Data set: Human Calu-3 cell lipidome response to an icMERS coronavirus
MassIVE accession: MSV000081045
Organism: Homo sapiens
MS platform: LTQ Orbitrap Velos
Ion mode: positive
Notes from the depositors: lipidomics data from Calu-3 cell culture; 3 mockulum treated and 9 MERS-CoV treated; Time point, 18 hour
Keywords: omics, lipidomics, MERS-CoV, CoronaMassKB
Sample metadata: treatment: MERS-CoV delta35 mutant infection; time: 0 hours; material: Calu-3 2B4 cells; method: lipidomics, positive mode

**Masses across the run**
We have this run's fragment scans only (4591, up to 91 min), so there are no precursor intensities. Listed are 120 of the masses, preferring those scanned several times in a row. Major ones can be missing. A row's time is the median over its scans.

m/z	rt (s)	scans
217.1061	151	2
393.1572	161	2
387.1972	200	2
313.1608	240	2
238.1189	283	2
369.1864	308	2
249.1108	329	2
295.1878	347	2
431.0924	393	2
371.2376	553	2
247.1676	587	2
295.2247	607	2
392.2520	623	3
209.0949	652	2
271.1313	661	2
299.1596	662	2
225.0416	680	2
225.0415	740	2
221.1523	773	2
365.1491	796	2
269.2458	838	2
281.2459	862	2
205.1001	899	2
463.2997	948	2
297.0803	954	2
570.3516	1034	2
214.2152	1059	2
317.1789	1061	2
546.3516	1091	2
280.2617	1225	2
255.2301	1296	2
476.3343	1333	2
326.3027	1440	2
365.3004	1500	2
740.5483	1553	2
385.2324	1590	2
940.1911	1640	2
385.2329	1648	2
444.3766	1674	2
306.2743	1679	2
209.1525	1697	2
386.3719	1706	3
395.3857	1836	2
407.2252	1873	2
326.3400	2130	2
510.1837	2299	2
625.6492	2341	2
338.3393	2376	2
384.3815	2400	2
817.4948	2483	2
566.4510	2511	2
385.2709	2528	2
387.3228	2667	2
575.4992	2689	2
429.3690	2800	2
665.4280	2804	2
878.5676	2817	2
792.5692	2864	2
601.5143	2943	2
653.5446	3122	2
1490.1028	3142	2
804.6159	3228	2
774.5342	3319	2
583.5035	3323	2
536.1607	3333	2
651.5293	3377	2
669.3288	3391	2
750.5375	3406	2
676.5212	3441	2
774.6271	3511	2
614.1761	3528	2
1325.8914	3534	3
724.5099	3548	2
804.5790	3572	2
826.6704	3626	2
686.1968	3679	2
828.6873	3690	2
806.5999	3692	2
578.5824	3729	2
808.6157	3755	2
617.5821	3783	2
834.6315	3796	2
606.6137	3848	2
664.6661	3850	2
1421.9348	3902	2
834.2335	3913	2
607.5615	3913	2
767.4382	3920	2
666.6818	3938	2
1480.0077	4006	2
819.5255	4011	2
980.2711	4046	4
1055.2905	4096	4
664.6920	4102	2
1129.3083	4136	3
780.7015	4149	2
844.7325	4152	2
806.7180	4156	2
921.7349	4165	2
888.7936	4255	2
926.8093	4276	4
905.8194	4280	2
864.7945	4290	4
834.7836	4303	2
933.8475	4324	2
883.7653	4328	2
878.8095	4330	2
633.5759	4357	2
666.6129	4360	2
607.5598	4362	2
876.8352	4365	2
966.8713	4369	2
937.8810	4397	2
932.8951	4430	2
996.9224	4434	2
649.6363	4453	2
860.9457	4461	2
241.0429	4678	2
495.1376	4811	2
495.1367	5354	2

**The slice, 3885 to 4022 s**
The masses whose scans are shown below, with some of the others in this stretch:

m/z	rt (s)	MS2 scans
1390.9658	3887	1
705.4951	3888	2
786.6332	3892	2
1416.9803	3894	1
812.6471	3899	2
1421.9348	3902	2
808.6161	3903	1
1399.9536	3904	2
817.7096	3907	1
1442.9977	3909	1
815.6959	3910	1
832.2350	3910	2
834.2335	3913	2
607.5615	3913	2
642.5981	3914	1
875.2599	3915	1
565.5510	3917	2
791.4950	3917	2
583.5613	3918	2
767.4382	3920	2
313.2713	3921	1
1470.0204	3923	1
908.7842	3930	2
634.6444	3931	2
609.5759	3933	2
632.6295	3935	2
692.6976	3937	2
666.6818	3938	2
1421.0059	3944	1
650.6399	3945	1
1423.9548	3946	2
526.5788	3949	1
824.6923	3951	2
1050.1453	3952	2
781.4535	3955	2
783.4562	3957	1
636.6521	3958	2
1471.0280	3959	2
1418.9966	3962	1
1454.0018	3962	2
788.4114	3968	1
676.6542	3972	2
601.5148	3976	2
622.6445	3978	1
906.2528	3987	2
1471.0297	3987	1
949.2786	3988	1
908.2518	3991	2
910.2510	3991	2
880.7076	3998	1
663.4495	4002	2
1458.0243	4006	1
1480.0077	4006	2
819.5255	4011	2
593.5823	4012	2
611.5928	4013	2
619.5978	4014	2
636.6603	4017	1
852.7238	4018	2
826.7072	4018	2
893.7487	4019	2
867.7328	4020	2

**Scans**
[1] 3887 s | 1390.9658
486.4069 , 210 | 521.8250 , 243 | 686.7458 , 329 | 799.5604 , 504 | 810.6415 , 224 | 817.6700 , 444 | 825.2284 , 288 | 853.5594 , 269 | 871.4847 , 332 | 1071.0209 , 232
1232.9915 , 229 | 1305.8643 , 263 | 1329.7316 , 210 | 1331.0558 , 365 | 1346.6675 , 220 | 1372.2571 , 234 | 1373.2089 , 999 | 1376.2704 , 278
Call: Best ion formula, uncertain: C75H142NO17P2+.

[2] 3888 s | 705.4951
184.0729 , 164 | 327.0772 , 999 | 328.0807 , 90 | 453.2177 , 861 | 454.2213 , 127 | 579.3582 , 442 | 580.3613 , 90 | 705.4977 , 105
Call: Best ion formula, uncertain: C45H70O4P+. Confidence 0.67.
Peak formulas, by exact mass: 327.0772: C18H16O4P+ | 453.2177: C27H34O4P+ | 579.3582: C36H52O4P+ | 705.4977: precursor
Possible structures for C45H69O4P [M+H]+ (probability): tris(2-nonylphenyl) phosphate, CCCCCCCCCc1ccccc1OP(=O)(Oc1ccccc1CCCCCCCCC)Oc1ccccc1CCCCCCCCC 0.09 | tris[2-(7-methyloctyl)phenyl] phosphate, CC(C)CCCCCCc1ccccc1OP(=O)(Oc1ccccc1CCCCCCC(C)C)Oc1ccccc1CCCCCCC(C)C 0.07 | tris(4-nonylphenyl) phosphate, CCCCCCCCCc1ccc(OP(=O)(Oc2ccc(CCCCCCCCC)cc2)Oc2ccc(CCCCCCCCC)cc2)cc1 0.07 | CCCCCCC(C)(C)c1ccc(OP(=O)(Oc2ccc(C(C)(C)CCCCCC)cc2)Oc2ccc(C(C)(C)CCCCCC)cc2)cc1 (in silico) 0.04 | other 0.73

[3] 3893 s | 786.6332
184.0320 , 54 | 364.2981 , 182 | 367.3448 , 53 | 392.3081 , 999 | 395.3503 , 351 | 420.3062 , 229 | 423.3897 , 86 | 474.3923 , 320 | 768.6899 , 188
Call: The ion is C45H89NO7P+. This scan alone may not settle the call.

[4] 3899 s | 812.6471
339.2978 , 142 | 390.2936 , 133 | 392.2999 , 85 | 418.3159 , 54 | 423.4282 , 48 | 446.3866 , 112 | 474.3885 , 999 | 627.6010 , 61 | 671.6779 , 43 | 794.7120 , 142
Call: Best ion formula, uncertain: C47H91NO7P+.

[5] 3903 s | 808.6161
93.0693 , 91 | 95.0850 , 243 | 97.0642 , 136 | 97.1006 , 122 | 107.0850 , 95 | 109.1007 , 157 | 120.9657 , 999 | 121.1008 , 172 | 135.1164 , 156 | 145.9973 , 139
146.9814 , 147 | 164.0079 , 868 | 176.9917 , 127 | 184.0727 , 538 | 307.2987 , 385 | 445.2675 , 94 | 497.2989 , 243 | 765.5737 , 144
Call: Best ion formula, uncertain: C47H87NO7P+. Confidence 0.80. Class: Glycerophospholipids.
Peak formulas, by exact mass: 93.0693: C7H9+ | 95.0850: C7H11+ | 97.0642: C6H9O+ | 97.1006: C7H13+ | 107.0850: C8H11+ | 109.1007: C8H13+ | 121.1008: C9H13+ | 135.1164: C10H15+ | 184.0727: C5H15NO4P+ | 307.2987: C21H39O+ | 497.2989: C27H46O6P+ | 765.5737: C45H82O7P+ (C2H5N lost)

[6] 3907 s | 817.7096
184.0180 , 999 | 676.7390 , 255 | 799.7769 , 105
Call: Best ion formula, uncertain: C47H98N2O6P+. This scan alone may not settle the call.

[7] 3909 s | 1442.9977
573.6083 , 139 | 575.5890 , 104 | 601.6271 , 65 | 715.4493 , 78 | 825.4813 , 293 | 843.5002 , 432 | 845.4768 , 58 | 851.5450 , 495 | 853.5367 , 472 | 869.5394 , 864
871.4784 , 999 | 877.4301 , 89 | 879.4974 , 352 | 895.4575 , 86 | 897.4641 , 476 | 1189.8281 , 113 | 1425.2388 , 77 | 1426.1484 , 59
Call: Best ion formula, uncertain: C79H146NO17P2+. Much of the strong signal is not assigned to this ion.

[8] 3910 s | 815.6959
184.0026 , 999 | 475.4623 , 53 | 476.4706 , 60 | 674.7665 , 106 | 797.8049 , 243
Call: Best ion formula, uncertain: C47H96N2O6P+. This scan alone may not settle the call.

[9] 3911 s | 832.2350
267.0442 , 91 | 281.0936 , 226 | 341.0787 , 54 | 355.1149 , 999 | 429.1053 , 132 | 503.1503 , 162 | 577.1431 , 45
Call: Likely siloxane background ion. This scan alone may not settle the call. Confidence 0.93.

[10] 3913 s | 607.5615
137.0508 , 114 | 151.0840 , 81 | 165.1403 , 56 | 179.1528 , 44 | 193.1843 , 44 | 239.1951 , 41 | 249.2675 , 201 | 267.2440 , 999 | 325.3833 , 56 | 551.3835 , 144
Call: Best ion formula, uncertain: C39H75O4+. This scan alone may not settle the call.

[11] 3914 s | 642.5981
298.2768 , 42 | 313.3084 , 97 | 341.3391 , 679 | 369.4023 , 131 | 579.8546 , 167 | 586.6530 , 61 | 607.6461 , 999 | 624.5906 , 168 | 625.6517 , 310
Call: Best ion formula, uncertain: C39H80NO5+. This scan alone may not settle the call.

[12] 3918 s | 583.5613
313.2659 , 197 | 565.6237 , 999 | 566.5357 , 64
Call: Best ion formula, uncertain: C37H75O4+. This scan alone may not settle the call. Much of the strong signal is not assigned to this ion.

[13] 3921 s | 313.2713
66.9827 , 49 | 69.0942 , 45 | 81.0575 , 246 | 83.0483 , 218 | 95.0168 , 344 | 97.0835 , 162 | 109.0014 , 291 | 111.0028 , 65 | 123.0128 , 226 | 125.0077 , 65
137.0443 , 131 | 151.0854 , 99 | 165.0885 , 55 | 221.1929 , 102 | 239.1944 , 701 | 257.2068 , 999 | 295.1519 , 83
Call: Best ion formula, uncertain: C19H37O3+. This scan alone may not settle the call. Much of the strong signal is not assigned to this ion.

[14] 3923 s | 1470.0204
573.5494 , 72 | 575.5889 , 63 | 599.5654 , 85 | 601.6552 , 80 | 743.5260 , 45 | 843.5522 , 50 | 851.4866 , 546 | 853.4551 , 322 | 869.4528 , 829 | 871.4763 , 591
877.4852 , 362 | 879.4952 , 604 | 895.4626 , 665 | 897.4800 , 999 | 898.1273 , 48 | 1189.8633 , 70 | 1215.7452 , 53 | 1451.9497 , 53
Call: Best ion formula, uncertain: C81H148NO17P2+. What was isolated is the M+1 isotope of that ion.

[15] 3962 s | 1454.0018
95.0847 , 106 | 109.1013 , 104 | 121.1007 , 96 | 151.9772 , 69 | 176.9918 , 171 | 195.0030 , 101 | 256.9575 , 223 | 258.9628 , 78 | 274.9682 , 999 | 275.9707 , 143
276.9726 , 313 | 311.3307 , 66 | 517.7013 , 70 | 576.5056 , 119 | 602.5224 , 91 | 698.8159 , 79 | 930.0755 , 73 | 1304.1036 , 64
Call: Best ion formula, uncertain: C81H147O17P2+. This ion alone may not settle the call.

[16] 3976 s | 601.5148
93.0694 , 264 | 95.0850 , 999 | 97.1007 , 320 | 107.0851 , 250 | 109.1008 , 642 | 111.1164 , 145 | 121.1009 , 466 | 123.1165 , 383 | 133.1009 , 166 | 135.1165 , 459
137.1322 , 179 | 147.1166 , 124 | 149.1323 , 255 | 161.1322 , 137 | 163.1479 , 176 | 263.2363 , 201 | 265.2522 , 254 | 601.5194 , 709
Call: Ion C39H69O4+, likely [M+H-H2O]+ of C39H70O5; structure open. Confidence 0.83.
Peak formulas, by exact mass: 93.0694: C7H9+ | 95.0850: C7H11+ | 97.1007: C7H13+ | 107.0851: C8H11+ | 109.1008: C8H13+ | 111.1164: C8H15+ | 121.1009: C9H13+ | 123.1165: C9H15+ | 133.1009: C10H13+ | 135.1165: C10H15+ | 137.1322: C10H17+ | 147.1166: C11H15+ | 149.1323: C11H17+ | 161.1322: C12H17+ | 163.1479: C12H19+ | 263.2363: C18H31O+ | 265.2522: C18H33O+ | 601.5194: precursor

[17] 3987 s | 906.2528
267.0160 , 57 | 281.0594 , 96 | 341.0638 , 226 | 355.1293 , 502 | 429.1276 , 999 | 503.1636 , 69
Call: Likely siloxane background ion. This scan alone may not settle the call. Confidence 0.93.

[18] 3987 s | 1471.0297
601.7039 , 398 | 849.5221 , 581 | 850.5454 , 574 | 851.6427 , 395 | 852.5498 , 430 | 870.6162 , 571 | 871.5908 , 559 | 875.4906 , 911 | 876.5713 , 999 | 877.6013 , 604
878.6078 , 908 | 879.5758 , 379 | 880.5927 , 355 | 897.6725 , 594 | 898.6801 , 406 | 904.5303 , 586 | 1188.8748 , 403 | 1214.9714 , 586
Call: Best ion formula, uncertain: C81H150NO17P2+. Much of the strong signal is not assigned to this ion.

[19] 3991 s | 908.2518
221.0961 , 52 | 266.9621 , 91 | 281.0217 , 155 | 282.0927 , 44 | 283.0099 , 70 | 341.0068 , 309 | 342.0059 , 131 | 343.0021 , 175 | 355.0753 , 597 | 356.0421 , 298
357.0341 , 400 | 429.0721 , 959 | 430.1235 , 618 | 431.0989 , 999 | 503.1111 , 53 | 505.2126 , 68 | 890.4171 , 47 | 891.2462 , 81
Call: Likely siloxane background ion. This scan alone may not settle the call. Confidence 0.93.

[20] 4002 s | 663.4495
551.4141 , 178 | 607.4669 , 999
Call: The ion is C42H64O4P+. This scan alone may not settle the call.

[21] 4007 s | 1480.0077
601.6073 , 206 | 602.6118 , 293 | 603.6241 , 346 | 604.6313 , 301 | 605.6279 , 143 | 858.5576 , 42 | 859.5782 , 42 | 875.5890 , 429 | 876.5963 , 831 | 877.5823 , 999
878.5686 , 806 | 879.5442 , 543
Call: Best ion formula, uncertain: C81H148NaO17P2+. What was isolated is the M+2 isotope of that ion.

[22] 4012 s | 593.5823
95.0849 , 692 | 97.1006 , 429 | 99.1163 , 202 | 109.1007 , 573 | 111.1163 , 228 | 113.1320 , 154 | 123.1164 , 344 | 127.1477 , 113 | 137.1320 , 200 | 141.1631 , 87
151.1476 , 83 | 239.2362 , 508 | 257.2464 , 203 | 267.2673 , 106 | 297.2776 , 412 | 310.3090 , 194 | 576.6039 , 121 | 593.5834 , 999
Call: Best ion formula, uncertain: C39H77O3+. This scan alone may not settle the call. Confidence 0.71.
Peak formulas, by exact mass: 95.0849: C7H11+ | 97.1006: C7H13+ | 99.1163: C7H15+ | 109.1007: C8H13+ | 111.1163: C8H15+ | 113.1320: C8H17+ | 123.1164: C9H15+ | 127.1477: C9H19+ | 137.1320: C10H17+ | 141.1631: C10H21+ | 151.1476: C11H19+ | 239.2362: C16H31O+ | 257.2464: C16H33O2+ | 267.2673: C18H35O+ | 297.2776: C19H37O2+ | 593.5834: precursor

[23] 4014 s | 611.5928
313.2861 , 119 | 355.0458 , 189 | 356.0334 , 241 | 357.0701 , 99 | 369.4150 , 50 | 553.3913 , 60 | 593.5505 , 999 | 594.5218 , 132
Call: The ion is C39H79O4+. This scan alone may not settle the call.

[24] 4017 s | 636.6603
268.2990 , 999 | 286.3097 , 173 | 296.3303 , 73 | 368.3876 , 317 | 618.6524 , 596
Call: [M+H]+ of C42H85NO2; a weak lead is N-[(2S,3R)-3-hydroxyoctadecan-2-yl]tetracosanamide, CCCCCCCCCCCCCCCCCCCCCCCC(=O)NC(C)C(O)CCCCCCCCCCCCCCC or something close to it. Confidence 0.53.
Peak formulas, by exact mass: 268.2990: C18H38N+ | 286.3097: C18H40NO+ | 296.3303: C20H42N+ | 368.3876: C24H50NO+ | 618.6524: C42H84NO+ (H2O lost)

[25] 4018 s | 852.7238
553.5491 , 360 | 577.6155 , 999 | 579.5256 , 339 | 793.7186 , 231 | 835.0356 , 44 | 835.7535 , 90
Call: Best ion formula, uncertain: C51H98NO8+. This scan alone may not settle the call. Confidence 0.90.

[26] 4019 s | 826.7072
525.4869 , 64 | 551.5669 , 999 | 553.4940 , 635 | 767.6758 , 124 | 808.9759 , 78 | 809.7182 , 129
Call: The ion is C49H96NO8+. This scan alone may not settle the call.

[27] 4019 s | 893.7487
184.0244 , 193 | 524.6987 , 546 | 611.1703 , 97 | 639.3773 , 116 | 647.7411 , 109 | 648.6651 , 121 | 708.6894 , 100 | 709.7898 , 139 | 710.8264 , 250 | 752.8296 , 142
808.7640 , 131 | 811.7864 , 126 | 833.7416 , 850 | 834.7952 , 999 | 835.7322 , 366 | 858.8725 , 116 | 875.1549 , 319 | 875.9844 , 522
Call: Best ion formula, uncertain: C53H101N2O8+. This ion alone may not settle the call.

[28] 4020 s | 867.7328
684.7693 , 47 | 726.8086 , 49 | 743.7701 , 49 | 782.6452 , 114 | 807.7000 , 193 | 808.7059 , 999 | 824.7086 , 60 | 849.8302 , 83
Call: The ion is C51H99N2O8+. This ion alone may not settle the call.

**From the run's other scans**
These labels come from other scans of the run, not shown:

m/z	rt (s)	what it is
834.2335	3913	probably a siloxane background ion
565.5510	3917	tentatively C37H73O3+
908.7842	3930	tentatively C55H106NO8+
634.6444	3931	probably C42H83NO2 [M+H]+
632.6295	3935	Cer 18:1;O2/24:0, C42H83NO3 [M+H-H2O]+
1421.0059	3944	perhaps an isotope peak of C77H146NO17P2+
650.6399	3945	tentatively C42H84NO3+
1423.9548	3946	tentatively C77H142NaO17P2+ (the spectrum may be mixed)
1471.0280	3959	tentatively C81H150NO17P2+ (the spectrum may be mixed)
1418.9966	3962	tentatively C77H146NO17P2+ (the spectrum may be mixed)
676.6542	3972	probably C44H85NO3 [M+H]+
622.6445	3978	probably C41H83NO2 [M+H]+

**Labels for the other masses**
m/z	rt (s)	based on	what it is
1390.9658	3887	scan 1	tentatively C75H142NO17P2+
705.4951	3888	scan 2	tentatively C45H70O4P+
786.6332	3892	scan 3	probably C45H89NO7P+
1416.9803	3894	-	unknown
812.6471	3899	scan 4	tentatively C47H91NO7P+
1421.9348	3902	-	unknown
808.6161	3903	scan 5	tentatively C47H87NO7P+
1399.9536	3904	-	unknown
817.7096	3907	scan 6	tentatively C47H98N2O6P+
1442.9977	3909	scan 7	tentatively C79H146NO17P2+ (the spectrum may be mixed)
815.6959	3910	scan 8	tentatively C47H96N2O6P+
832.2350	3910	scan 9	probably a siloxane background ion
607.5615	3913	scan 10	tentatively C39H75O4+
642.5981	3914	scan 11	tentatively C39H80NO5+
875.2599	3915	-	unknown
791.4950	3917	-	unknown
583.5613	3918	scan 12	tentatively C37H75O4+ (the spectrum may be mixed)
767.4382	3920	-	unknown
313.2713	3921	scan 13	tentatively C19H37O3+ (the spectrum may be mixed)
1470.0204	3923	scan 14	perhaps an isotope peak of C81H148NO17P2+
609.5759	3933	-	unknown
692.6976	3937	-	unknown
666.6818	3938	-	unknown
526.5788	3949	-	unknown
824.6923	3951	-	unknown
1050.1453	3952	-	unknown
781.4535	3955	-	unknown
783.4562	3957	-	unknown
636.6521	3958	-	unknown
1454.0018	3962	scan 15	tentatively C81H147O17P2+
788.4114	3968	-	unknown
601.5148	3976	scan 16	probably C39H70O5 [M+H-H2O]+
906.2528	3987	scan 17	probably a siloxane background ion
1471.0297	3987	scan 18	tentatively C81H150NO17P2+ (the spectrum may be mixed)
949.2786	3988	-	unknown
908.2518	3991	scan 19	probably a siloxane background ion
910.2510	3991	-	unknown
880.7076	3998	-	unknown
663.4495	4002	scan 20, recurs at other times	probably C42H64O4P+ (perhaps background, or a peak's tail)
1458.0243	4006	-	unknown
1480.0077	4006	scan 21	perhaps an isotope peak of C81H148NaO17P2+
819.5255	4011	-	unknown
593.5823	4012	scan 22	tentatively C39H77O3+
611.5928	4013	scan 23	probably C39H79O4+
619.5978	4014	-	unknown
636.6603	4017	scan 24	tentatively N-[(2S,3R)-3-hydroxyoctadecan-2-yl]tetracosanamide or an isomer, C42H85NO2 [M+H]+
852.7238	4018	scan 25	tentatively C51H98NO8+
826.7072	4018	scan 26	probably C49H96NO8+
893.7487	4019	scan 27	tentatively C53H101N2O8+
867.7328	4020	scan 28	probably C51H99N2O8+